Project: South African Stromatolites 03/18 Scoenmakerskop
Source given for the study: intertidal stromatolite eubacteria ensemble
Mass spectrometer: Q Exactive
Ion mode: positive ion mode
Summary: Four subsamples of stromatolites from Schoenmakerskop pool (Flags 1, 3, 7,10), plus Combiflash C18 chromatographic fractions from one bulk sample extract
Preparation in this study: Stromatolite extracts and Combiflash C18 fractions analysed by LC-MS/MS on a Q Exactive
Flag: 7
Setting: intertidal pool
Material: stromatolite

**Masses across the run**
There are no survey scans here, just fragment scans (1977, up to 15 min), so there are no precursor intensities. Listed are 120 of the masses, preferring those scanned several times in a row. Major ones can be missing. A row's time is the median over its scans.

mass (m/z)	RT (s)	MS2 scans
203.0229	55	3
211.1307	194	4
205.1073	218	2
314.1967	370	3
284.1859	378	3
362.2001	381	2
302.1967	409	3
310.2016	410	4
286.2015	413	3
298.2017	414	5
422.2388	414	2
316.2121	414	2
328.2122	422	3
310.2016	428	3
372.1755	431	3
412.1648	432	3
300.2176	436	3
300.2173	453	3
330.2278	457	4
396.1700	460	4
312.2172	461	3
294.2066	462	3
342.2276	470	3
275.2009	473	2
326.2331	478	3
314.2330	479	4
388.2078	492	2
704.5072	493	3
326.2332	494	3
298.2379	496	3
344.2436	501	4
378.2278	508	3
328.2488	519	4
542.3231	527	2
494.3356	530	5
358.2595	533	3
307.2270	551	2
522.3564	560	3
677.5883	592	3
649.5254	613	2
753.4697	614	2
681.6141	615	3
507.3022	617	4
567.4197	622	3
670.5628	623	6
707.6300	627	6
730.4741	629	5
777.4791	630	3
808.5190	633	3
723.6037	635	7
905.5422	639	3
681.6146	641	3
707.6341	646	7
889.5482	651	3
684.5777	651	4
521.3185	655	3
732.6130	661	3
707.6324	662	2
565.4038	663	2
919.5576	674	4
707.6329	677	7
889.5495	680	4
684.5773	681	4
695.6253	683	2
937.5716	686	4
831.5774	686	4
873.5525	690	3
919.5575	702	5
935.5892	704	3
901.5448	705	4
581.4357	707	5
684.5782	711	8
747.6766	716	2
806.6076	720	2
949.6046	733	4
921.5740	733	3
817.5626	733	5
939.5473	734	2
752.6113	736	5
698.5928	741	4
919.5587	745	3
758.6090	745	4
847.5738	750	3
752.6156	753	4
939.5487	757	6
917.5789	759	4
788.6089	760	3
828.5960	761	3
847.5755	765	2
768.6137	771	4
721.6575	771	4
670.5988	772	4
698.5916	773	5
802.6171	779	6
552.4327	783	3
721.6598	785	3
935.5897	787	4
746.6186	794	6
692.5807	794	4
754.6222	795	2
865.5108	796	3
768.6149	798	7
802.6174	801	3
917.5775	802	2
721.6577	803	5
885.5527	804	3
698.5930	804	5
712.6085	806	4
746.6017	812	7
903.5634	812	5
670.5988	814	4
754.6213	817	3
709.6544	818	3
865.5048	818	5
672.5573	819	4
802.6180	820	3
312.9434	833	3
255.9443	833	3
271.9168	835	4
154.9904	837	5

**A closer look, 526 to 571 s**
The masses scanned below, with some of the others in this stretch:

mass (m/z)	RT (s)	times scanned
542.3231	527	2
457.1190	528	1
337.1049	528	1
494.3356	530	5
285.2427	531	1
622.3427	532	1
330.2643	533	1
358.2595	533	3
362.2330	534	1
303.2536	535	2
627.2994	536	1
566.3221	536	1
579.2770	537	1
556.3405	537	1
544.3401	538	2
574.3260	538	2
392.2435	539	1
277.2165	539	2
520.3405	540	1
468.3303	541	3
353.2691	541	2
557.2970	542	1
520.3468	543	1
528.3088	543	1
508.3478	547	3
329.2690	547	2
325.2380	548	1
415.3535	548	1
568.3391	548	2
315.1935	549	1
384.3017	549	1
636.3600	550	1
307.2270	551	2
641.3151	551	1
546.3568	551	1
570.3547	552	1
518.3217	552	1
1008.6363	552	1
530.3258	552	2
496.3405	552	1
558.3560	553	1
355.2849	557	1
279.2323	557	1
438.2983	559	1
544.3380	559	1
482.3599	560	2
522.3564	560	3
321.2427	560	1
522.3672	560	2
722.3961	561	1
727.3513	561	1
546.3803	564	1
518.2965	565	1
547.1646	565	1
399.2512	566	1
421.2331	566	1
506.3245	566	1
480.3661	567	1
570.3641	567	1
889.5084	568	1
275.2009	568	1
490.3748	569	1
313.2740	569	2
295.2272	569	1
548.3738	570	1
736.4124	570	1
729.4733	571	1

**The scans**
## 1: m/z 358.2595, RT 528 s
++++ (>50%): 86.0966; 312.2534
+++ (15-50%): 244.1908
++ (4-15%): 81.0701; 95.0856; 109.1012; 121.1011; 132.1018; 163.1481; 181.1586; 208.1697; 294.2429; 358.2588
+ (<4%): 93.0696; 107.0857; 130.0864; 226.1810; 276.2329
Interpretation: Ion C19H36NO5+, likely [M+H]+ of C19H35NO5; structure open. Likely class: Carboxylic acids and derivatives.

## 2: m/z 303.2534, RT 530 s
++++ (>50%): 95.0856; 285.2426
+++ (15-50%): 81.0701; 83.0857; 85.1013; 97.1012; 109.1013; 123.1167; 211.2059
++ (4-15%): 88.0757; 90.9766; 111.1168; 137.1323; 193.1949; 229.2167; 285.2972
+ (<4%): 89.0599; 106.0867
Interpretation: Level 3: C17H34O4 | [M+H]+ | MG 14:0 or isomer. The spectrum gives chain length, not branching or attachment site. Compound class: monoacylglycerol.

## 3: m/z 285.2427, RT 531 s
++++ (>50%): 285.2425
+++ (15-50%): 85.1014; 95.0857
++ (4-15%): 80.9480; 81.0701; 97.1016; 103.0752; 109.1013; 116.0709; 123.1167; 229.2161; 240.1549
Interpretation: Elutes with scan 2, and the two masses fit one molecule, C17H34O4, as [M+H]+ there and [M+H-H2O]+ here. So this ion is probably C17H33O3+.

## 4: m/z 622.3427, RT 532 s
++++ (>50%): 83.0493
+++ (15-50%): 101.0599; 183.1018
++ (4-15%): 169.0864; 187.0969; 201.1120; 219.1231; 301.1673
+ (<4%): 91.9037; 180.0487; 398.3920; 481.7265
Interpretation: Ion C29H52NO13+, likely [M+NH4]+ of C29H48O13; structure open. Likely class: Carboxylic acids and derivatives.

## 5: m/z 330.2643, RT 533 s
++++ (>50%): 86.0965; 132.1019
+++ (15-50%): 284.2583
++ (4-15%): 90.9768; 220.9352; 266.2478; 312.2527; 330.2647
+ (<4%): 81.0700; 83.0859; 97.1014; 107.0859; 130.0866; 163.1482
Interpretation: Ion C18H36NO4+, likely [M+H]+ of C18H35NO4; structure open. Likely class: Carboxylic acids and derivatives.

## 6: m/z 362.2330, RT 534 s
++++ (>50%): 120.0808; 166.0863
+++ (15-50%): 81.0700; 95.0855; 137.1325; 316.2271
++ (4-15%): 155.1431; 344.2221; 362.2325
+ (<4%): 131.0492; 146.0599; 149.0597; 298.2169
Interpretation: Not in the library, but it fragments like 3-hydroxyundecanoyl phenylalanine (CCCCCCCCC(O)CC(=O)NC(Cc1ccccc1)C(=O)O) offset by +12.0000 = +C. (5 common, 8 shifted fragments) Formula C21H31NO4, [M+H]+. The link is tentative.

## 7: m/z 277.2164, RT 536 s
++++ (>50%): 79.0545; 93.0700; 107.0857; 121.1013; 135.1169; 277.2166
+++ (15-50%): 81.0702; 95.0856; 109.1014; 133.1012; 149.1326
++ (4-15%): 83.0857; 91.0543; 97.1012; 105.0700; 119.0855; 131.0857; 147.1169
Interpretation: Composition C18H29O2+; not identified further.

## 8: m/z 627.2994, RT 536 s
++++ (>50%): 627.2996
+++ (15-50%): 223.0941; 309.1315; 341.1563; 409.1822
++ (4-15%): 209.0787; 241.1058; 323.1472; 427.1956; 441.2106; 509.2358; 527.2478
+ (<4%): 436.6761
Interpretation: Comes out with scan 4, and the two masses fit one molecule, C29H48O13, as [M+NH4]+ there and [M+Na]+ here. The ion is then C29H48NaO13+.

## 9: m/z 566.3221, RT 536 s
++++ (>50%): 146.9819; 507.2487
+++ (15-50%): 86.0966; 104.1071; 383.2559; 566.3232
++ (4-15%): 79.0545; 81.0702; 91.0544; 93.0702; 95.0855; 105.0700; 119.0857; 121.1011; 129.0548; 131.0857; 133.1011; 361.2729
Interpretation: Ion C28H50NNaO7P+, likely [M+Na]+ of C28H50NO7P; structure open. Likely class: Glycerophospholipids.

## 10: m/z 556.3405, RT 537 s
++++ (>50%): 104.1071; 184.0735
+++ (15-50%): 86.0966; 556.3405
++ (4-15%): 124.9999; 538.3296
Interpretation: Lipid: LPC 21:5 (C29H50NO7P, [M+H]+).

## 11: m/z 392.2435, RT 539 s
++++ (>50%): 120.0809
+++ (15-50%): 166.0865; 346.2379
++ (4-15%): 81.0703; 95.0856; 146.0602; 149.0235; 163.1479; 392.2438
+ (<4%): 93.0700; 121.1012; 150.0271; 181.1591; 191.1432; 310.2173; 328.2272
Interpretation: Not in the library, but it fragments like 3-hydroxylauroyl phenylalanine (CCCCCCCCCC(O)CC(=O)NC(Cc1ccccc1)C(=O)O) offset by +27.9949 = +CO. 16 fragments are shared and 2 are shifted. Likely C22H33NO5, observed as [M+H]+. The link is tentative.

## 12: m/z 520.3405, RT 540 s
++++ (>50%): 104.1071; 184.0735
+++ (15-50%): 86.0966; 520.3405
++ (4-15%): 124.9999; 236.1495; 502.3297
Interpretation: LPC 18:2, C26H50NO7P, [M+H]+; lysophosphatidylcholine by its class-specific fragments.

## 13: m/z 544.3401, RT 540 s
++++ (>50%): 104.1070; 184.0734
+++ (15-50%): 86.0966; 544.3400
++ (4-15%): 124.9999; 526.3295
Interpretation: Comes out with scan 9, and the two masses fit one molecule, C28H50NO7P, as [M+Na]+ there and [M+H]+ here. [M+H]+ of LPC 20:4, C28H50NO7P (rule-based lipid annotation). Double-bond position and branching are not determined.

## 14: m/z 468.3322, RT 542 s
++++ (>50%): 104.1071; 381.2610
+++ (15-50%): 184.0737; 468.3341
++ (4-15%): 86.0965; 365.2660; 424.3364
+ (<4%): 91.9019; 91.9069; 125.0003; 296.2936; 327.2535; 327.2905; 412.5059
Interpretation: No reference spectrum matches. Formula: undetermined. Small ions: 104.1071 C5H14NO+, 86.0965 C5H12N+. Commonly read as 104.1071 (choline), though other structures fit.

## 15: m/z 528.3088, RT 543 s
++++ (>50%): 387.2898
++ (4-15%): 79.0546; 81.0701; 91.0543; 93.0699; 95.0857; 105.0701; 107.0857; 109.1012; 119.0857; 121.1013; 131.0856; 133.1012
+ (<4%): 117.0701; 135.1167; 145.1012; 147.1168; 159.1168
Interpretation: lysophosphatidylethanolamine; LPE 22:5; C27H46NO7P; [M+H]+. The chain is known only by its carbons and double bonds.

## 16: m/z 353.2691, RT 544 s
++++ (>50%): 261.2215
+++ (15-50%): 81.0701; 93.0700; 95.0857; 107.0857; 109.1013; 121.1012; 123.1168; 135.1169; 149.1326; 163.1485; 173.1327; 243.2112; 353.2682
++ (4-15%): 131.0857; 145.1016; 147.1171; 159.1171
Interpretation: Composition C21H37O4+; not identified further. Likely class: Fatty Acyls.

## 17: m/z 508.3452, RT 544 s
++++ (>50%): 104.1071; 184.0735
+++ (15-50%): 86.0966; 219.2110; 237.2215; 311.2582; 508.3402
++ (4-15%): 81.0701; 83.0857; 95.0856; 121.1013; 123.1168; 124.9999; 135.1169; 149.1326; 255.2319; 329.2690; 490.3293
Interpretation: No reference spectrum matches. Tentative formulas, best first: C29H50NO4S+, score 0.42. Small ions: 135.1169 C10H15+, 121.1013 C9H13+, 104.1071 C5H14NO+, 86.0966 C5H12N+, 81.0701 C6H9+. Commonly read as 104.1071 (choline), though other structures fit.

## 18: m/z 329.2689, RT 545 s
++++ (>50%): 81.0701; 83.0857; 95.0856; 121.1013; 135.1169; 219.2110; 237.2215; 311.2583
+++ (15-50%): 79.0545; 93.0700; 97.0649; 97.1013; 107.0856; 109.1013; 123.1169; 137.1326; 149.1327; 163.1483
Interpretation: Composition C19H37O4+; not identified further. Likely class: Glycerolipids.

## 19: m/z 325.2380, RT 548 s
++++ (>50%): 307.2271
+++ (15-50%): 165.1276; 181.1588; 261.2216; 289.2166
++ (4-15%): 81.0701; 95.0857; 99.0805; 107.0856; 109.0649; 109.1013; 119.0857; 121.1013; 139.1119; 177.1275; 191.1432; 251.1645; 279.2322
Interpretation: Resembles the [M+H]+ spectrum of FA 18:2;O (m/z 297.2424); the precursor differs by +CO. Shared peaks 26, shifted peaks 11. Formula C19H32O4, [M+H]+. Treat the relationship as a lead only.

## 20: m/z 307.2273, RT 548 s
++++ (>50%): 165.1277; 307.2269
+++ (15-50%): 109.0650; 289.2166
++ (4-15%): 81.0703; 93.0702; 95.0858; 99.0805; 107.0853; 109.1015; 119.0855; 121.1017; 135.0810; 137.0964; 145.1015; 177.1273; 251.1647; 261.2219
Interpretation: Comes out with scan 19, and the two masses fit one molecule, C19H32O4, as [M+H]+ there and [M+H-H2O]+ here. So this ion is probably C19H31O3+.

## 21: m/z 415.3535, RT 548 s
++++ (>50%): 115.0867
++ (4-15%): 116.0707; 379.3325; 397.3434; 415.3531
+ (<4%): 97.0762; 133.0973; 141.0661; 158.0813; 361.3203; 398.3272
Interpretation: Ion C23H47N2O4+, likely [M+H]+ of C23H46N2O4; structure open. Likely class: Carboxylic acids and derivatives.
Chance of each structure for C23H46N2O4 [M+H]+: 3-hydroxyoctadecanoyl ornithine, CCCCCCCCCCCCCCCC(O)CC(=O)NC(CCCN)C(=O)O, p=0.20; other, p=0.80

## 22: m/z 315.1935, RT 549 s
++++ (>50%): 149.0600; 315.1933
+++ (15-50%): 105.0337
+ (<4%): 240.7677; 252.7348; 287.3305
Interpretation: Composition C18H28NaO3+; not identified further. Another ion of the same compound would help confirm this.

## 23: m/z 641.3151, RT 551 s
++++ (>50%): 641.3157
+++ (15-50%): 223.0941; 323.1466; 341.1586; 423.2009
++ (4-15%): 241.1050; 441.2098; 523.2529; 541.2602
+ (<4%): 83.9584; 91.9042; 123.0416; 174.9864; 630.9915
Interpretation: Ion C30H50NaO13+, likely [M+Na]+ of C30H50O13; structure open. Likely class: Carboxylic acids and derivatives.

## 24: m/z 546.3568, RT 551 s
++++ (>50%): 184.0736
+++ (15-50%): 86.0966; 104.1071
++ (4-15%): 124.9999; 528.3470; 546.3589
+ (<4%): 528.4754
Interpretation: Level 3: LPC 20:3 | C28H52NO7P | [M+H]+. The chain is known only by its carbons and double bonds.

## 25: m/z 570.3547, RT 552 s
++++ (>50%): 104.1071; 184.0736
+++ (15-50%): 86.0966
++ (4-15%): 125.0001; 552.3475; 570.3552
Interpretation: Lipid: LPC 22:5 (C30H52NO7P, [M+H]+).

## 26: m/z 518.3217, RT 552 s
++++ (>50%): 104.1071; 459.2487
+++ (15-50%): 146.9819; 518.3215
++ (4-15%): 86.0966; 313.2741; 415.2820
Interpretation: [M+Na]+ of LPC 16:0, C24H50NO7P; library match, given at the level the spectrum supports. Branching and the place of the chain on the backbone are not determined. Class: lysophosphatidylcholine.

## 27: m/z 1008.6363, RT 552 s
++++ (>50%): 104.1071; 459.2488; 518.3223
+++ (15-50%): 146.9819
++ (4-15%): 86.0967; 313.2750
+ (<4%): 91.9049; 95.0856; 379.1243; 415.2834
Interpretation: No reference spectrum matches. Formula: undetermined. Small ions: 104.1071 C5H14NO+, 86.0967 C5H12N+. Commonly read as 104.1071 (choline), though other structures fit.

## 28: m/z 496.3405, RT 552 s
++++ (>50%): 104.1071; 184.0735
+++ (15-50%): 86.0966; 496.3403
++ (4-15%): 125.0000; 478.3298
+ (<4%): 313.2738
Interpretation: Elutes with scan 26, and the two masses fit one molecule, C24H50NO7P, as [M+Na]+ there and [M+H]+ here. Fragments are those of a lysophosphatidylcholine. Mass fits LPC 16:0, C24H50NO7P, as [M+H]+.

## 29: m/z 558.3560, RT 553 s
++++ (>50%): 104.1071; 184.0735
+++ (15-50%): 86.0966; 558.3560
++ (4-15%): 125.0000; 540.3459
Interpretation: LPC 21:4, C29H52NO7P, [M+H]+; lysophosphatidylcholine by its class-specific fragments.

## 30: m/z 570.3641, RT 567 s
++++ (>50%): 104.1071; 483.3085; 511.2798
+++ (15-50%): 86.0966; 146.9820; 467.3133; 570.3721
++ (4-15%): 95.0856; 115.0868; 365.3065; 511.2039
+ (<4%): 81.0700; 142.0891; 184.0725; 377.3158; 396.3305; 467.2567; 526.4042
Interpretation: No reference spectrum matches. Formula: undetermined. Small ions: 115.0868 C5H11N2O+, 104.1071 C5H14NO+, 95.0856 C7H11+, 86.0966 C5H12N+. Commonly read as 104.1071 (choline), though other structures fit.

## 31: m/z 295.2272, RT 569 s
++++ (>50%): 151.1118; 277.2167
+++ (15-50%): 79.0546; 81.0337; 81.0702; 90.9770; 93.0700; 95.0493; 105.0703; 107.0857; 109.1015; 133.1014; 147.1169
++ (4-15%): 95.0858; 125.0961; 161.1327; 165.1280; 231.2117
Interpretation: Ion C18H31O3+, likely [M+H]+ of C18H30O3; structure open. Likely class: Fatty Acyls.

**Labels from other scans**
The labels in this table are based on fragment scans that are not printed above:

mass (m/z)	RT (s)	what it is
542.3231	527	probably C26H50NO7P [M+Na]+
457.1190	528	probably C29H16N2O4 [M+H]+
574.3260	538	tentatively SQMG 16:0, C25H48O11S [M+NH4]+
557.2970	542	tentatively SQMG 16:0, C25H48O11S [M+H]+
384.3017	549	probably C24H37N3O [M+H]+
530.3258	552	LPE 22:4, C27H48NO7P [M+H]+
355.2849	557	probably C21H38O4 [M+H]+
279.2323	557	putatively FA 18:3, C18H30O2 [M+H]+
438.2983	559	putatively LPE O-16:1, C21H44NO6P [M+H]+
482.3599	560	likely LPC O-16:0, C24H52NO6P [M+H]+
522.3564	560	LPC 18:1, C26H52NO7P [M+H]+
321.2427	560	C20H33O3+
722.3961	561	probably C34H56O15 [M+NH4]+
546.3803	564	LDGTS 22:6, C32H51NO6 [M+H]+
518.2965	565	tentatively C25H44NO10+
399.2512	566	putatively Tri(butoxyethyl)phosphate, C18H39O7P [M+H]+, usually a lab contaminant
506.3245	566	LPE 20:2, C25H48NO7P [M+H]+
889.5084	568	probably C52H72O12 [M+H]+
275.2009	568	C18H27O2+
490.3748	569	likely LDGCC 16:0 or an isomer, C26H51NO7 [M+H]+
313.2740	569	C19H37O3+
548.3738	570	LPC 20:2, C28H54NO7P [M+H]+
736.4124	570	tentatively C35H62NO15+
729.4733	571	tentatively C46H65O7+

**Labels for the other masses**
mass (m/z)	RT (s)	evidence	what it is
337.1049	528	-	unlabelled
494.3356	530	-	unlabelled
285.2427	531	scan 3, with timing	probably [M+H-H2O]+ of the molecule that gives 303.2536 (tentatively MG 14:0 or an isomer)
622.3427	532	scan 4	probably C29H48O13 [M+NH4]+
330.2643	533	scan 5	probably C18H35NO4 [M+H]+
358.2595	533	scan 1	probably C19H35NO5 [M+H]+
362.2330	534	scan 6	probably C21H31NO4 [M+H]+
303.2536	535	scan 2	tentatively MG 14:0 or an isomer, C17H34O4 [M+H]+
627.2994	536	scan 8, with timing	probably [M+Na]+ of the molecule that gives 622.3427 (C29H48O13)
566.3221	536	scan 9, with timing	probably [M+Na]+ of the molecule that gives 544.3401 (LPC 20:4)
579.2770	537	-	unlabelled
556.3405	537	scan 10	LPC 21:5, C29H50NO7P [M+H]+
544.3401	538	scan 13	LPC 20:4, C28H50NO7P [M+H]+
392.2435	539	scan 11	probably C22H33NO5 [M+H]+
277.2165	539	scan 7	C18H29O2+
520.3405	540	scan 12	LPC 18:2, C26H50NO7P [M+H]+
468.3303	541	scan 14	unlabelled
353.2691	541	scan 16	C21H37O4+
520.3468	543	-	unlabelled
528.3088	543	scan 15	LPE 22:5, C27H46NO7P [M+H]+
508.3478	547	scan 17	unlabelled
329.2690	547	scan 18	C19H37O4+
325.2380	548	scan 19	probably C19H32O4 [M+H]+
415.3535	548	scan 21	probably C23H46N2O4 [M+H]+
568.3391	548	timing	probably [M+Na]+ of the molecule that gives 546.3568 (LPC 20:3)
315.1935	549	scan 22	probably C18H28NaO3+
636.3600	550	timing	probably [M+NH4]+ of the molecule that gives 641.3151 (C30H50O13)
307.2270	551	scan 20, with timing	probably [M+H-H2O]+ of the molecule that gives 325.2380 (C19H32O4)
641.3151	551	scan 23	probably C30H50O13 [M+Na]+
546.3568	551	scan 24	LPC 20:3, C28H52NO7P [M+H]+
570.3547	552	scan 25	LPC 22:5, C30H52NO7P [M+H]+
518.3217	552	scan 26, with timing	probably [M+Na]+ of the molecule that gives 496.3405 (LPC 16:0)
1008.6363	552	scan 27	unlabelled
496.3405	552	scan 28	LPC 16:0, C24H50NO7P [M+H]+
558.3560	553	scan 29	LPC 21:4, C29H52NO7P [M+H]+
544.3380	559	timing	probably [M+Na]+ of the molecule that gives 522.3564 (LPC 18:1)
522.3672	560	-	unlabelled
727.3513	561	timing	probably [M+Na]+ of the molecule that gives 722.3961 (C34H56O15)
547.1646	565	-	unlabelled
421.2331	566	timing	probably [M+Na]+ of the molecule that gives 399.2512 (putatively Tri(butoxyethyl)phosphate), usually a lab contaminant
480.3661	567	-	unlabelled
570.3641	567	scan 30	unlabelled
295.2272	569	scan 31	probably C18H30O3 [M+H]+

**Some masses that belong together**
- At 532 s, 2 masses probably come from one molecule, C29H48O13: 622.3427 [M+NH4]+ and 627.2994 [M+Na]+.
- At 535 s, 2 masses probably come from one molecule, tentatively MG 14:0 or an isomer (C17H34O4): 303.2536 [M+H]+ and 285.2427 [M+H-H2O]+.
- At 538 s, 2 masses probably come from one molecule, LPC 20:4 (C28H50NO7P): 544.3401 [M+H]+ and 566.3221 [M+Na]+.
- At 548 s, 2 masses probably come from one molecule, C19H32O4: 325.2380 [M+H]+ and 307.2270 [M+H-H2O]+.
- At 551 s, 2 masses probably come from one molecule, C30H50O13: 641.3151 [M+Na]+ and 636.3600 [M+NH4]+.
- At 551 s, 2 masses probably come from one molecule, LPC 20:3 (C28H52NO7P): 546.3568 [M+H]+ and 568.3391 [M+Na]+.
- At 552 s, 2 masses probably come from one molecule, LPC 16:0 (C24H50NO7P): 496.3405 [M+H]+ and 518.3217 [M+Na]+.
- At 560 s, 2 masses probably come from one molecule, LPC 18:1 (C26H52NO7P): 522.3564 [M+H]+ and 544.3380 [M+Na]+.
- At 561 s, 2 masses probably come from one molecule, C34H56O15: 722.3961 [M+NH4]+ and 727.3513 [M+Na]+.
- At 566 s, 2 masses probably come from one molecule, putatively Tri(butoxyethyl)phosphate (C18H39O7P), usually a lab contaminant: 399.2512 [M+H]+ and 421.2331 [M+Na]+.